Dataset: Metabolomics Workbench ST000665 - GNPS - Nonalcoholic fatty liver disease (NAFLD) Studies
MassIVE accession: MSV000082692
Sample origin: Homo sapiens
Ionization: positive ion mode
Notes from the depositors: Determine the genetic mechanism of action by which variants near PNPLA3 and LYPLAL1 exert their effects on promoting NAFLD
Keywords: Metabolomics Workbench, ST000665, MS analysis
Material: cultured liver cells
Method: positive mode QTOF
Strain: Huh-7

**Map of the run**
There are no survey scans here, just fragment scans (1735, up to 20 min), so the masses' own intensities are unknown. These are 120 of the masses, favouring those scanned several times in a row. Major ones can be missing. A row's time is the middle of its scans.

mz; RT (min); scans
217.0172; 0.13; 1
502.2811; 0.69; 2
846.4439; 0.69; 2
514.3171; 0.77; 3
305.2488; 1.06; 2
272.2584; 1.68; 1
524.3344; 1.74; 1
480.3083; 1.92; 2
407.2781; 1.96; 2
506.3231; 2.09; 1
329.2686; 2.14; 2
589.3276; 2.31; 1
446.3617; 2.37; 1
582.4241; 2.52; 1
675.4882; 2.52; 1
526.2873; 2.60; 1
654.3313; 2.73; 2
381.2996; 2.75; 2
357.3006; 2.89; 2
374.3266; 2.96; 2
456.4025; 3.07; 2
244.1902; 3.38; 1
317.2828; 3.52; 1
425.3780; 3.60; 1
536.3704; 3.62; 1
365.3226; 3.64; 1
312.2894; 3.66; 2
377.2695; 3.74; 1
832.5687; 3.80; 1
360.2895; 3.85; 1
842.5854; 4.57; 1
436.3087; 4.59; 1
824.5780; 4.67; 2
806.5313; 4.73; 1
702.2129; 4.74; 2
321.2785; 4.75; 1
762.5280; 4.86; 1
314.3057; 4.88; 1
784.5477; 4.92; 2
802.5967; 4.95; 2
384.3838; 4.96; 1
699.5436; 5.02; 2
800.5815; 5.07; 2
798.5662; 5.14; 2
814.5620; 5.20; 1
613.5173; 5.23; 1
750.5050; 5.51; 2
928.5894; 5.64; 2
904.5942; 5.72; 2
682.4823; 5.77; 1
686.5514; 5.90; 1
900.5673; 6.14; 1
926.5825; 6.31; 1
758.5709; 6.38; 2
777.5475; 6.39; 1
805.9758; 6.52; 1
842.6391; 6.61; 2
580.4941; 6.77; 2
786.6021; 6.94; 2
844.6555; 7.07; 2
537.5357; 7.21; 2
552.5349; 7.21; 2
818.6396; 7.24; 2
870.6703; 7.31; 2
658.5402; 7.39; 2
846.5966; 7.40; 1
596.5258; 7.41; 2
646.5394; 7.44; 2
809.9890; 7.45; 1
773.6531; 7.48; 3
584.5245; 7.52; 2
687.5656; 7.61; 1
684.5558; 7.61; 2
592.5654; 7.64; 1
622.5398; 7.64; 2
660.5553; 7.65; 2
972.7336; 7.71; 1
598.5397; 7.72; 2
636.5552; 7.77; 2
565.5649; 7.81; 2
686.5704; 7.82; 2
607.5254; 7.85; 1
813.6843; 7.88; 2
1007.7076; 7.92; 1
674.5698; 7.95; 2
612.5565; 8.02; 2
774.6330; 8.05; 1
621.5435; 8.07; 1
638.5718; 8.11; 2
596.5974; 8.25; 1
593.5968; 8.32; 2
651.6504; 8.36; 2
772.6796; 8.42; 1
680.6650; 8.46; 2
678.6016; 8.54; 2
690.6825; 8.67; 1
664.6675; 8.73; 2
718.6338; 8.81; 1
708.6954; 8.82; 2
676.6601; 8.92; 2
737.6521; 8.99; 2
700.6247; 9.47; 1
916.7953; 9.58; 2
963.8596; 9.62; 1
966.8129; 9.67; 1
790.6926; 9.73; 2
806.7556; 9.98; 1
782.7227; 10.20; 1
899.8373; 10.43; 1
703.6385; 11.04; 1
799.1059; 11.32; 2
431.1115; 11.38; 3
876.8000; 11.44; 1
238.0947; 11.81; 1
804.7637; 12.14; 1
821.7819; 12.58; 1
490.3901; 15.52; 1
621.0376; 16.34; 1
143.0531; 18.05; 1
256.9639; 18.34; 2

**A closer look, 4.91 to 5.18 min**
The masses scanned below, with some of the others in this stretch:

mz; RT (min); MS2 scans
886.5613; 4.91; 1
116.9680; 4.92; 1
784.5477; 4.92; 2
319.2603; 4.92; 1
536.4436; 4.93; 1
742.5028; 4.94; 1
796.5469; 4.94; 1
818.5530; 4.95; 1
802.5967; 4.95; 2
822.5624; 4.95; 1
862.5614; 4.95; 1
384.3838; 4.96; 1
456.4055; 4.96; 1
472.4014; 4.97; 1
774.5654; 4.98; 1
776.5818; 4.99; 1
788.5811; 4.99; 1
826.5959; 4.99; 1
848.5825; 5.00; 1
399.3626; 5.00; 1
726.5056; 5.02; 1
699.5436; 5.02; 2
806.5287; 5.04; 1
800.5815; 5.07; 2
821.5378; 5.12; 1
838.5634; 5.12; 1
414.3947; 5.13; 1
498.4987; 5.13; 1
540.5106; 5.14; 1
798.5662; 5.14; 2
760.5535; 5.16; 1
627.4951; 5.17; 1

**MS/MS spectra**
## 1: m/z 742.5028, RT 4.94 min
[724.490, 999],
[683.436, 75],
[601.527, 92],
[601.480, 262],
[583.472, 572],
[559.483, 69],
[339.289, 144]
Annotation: Tentative composition C40H73NO9P+.
Peak formulas, by exact mass:
724.490 C40H71NO8P+ (loss of H2O)
559.483 C33H68O4P+
339.289 C21H39O3+

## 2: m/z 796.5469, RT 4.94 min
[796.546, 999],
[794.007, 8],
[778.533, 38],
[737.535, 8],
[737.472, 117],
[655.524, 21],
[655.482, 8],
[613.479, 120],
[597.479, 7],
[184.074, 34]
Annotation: Tentative composition C42H80NNaO9P+. Likely class: Glycerophospholipids.
Peak formulas, by exact mass:
796.546 C42H80NNaO9P+ (precursor)
778.533 C42H78NNaO8P+ (loss of H2O)
737.472 C39H71NaO9P+ (loss of C3H9N)
655.524 C40H72NaO5+

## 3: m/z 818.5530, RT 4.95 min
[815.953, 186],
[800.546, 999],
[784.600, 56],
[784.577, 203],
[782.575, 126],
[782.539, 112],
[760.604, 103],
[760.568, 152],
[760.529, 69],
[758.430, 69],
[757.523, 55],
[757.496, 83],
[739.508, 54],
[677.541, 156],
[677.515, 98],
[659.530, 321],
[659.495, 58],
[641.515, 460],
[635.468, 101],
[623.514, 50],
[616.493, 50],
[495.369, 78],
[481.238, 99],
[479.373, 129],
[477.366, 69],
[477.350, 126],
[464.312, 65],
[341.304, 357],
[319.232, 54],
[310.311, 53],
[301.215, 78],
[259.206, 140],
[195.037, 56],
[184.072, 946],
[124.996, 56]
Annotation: Tentative composition C43H81NO11P+.
Peak formulas, by exact mass:
800.546 C43H79NO10P+ (loss of H2O)
616.493 C38H66NO5+
495.369 C29H51O6+
479.373 C29H51O5+
477.350 C29H50O3P+
464.312 C23H47NO6P+
341.304 C21H41O3+
310.311 C20H40NO+
259.206 C18H27O+

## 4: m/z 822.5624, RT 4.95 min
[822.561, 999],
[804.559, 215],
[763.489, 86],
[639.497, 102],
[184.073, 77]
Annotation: Likely the lipid PC 38:6;O (C46H80NO9P, [M+H]+).
Peak formulas, by exact mass:
822.561 C46H81NO9P+ (precursor)
804.559 C46H79NO8P+ (loss of H2O)
763.489 C43H72O9P+ (loss of C3H9N)
184.073 C5H15NO4P+

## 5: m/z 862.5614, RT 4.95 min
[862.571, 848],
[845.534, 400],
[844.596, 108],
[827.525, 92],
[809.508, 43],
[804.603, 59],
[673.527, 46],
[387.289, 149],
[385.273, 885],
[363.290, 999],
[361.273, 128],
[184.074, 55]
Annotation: Precursor loses NH3 to 845.534. No confident formula. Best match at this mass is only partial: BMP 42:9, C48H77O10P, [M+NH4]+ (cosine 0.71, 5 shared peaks).

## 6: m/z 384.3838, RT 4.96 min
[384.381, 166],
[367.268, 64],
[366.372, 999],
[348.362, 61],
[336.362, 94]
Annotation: Precursor loses H2O to 366.372. Tentative formulas, best first: C24H50NO2+, score 0.91. If right, neutral C24H49NO2, [M+H]+. Under C24H50NO2+: assigned product ions: 366.372 C24H48NO+, 348.362 C24H46N+, 336.362 C23H46N+. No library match.

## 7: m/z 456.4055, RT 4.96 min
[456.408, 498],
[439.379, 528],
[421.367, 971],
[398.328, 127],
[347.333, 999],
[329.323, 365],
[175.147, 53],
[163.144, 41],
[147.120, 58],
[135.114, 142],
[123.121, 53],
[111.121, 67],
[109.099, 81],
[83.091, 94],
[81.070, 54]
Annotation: A weak lead: MG 24:2, C27H50O4, [M+NH4]+.
Peak formulas, by exact mass:
456.408 C27H54NO4+ (precursor)
439.379 C27H51O4+ (loss of NH3)
421.367 C27H49O3+ (loss of H2O + NH3)
398.328 C23H44NO4+ (loss of C4H10)
347.333 C24H43O+
81.070 C6H9+

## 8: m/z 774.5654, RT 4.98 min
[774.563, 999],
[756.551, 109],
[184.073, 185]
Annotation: Likely the lipid PC 34:2;O (C42H80NO9P, [M+H]+).
Peak formulas, by exact mass:
774.563 C42H81NO9P+ (precursor)
756.551 C42H79NO8P+ (loss of H2O)
184.073 C5H15NO4P+

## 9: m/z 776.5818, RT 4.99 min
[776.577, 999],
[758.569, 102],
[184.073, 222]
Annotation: Likely formula C42H82NO9P ([M+H]+, ion C42H83NO9P+). Likely class: Glycerophospholipids.
Peak formulas, by exact mass:
776.577 C42H83NO9P+ (precursor)
758.569 C42H81NO8P+ (loss of H2O)
184.073 C5H15NO4P+

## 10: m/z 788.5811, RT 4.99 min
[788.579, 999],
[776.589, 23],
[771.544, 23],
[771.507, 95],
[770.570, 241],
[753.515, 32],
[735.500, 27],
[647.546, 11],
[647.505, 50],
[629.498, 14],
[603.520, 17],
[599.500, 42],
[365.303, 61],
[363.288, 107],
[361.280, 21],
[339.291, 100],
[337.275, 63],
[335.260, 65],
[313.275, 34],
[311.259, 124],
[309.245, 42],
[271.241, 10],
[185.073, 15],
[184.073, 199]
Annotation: A weak lead: PS O-37:2, C43H82NO9P, [M+H]+.
Peak formulas, by exact mass:
788.579 C43H83NO9P+ (precursor)
770.570 C43H81NO8P+ (loss of H2O)
647.505 C36H72O7P+
363.288 C23H39O3+
339.291 C21H39O3+
337.275 C21H37O3+
335.260 C21H35O3+
313.275 C19H37O3+
311.259 C19H35O3+
184.073 C5H15NO4P+

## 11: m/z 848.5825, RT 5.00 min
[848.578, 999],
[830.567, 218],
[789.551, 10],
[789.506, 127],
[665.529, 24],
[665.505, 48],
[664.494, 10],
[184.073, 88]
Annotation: A weak lead: PC 38:4;O, C46H84NO9P, [M+Na]+. This ion alone may not settle the call.
Peak formulas, by exact mass:
848.578 C46H84NNaO9P+ (precursor)
830.567 C46H82NNaO8P+ (loss of H2O)
789.506 C43H75NaO9P+ (loss of C3H9N)

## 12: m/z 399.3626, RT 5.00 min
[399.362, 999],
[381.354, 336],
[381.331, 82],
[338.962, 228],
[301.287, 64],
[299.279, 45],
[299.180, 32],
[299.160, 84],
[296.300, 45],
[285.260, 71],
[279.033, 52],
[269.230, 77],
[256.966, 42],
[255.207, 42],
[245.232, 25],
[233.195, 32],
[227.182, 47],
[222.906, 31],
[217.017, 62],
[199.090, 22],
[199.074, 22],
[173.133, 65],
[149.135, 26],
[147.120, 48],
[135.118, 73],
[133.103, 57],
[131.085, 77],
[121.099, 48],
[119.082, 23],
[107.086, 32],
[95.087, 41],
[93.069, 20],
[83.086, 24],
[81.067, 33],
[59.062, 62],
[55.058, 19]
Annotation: Tentative composition C28H47O+.

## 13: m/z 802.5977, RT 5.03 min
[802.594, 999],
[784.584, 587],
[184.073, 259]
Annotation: Likely the lipid PC 36:2;O (C44H84NO9P, [M+H]+). A better scan would help confirm this.
Peak formulas, by exact mass:
802.594 C44H85NO9P+ (precursor)
784.584 C44H83NO8P+ (loss of H2O)
184.073 C5H15NO4P+

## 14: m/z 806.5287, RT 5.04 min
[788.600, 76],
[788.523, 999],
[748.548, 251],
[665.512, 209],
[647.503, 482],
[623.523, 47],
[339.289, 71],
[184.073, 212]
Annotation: Tentative composition C43H78NNaO9P+. This ion alone may not settle the call.
Peak formulas, by exact mass:
788.523 C43H76NNaO8P+ (loss of H2O)
665.512 C41H70NaO5+

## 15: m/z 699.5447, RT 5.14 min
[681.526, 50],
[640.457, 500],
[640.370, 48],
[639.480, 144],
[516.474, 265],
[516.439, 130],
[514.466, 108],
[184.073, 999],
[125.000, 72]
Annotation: Likely formula C39H75N2O6P ([M+H]+, ion C39H76N2O6P+).
Peak formulas, by exact mass:
184.073 C5H15NO4P+
125.000 C2H6O4P+

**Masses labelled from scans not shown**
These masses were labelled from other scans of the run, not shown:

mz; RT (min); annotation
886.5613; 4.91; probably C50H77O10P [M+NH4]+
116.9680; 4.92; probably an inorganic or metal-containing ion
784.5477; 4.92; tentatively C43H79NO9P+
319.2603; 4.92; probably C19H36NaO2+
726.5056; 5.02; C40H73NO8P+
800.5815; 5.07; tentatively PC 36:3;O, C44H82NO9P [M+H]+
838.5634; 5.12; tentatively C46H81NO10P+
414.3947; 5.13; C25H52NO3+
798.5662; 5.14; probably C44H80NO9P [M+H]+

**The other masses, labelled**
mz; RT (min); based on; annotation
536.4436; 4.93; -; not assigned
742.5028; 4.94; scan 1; tentatively C40H73NO9P+
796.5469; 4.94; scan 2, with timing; probably [M+Na]+ of the molecule that gives 774.5654 (likely PC 34:2;O)
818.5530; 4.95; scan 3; tentatively C43H81NO11P+
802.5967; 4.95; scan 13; likely PC 36:2;O, C44H84NO9P [M+H]+
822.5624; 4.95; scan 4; likely PC 38:6;O, C46H80NO9P [M+H]+
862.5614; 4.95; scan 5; not assigned
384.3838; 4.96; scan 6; not assigned
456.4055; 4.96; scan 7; tentatively MG 24:2, C27H50O4 [M+NH4]+
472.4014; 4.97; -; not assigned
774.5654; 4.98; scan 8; likely PC 34:2;O, C42H80NO9P [M+H]+
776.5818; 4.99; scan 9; probably C42H82NO9P [M+H]+
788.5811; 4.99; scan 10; tentatively PS O-37:2, C43H82NO9P [M+H]+
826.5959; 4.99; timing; probably [M+H]+ of the molecule that gives 848.5825 (tentatively PC 38:4;O)
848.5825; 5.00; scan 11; tentatively PC 38:4;O, C46H84NO9P [M+Na]+
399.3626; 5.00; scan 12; tentatively C28H47O+
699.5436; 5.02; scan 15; probably C39H75N2O6P [M+H]+
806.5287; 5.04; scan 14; tentatively C43H78NNaO9P+
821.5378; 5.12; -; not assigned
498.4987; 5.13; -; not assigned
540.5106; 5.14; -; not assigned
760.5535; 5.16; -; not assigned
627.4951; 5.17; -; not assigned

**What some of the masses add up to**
- At 4.98 min, 2 masses probably come from one molecule, likely PC 34:2;O (C42H80NO9P): 774.5654 [M+H]+ and 796.5469 [M+Na]+.
- At 5.00 min, 2 masses probably come from one molecule, tentatively PC 38:4;O (C46H84NO9P): 848.5825 [M+Na]+ and 826.5959 [M+H]+.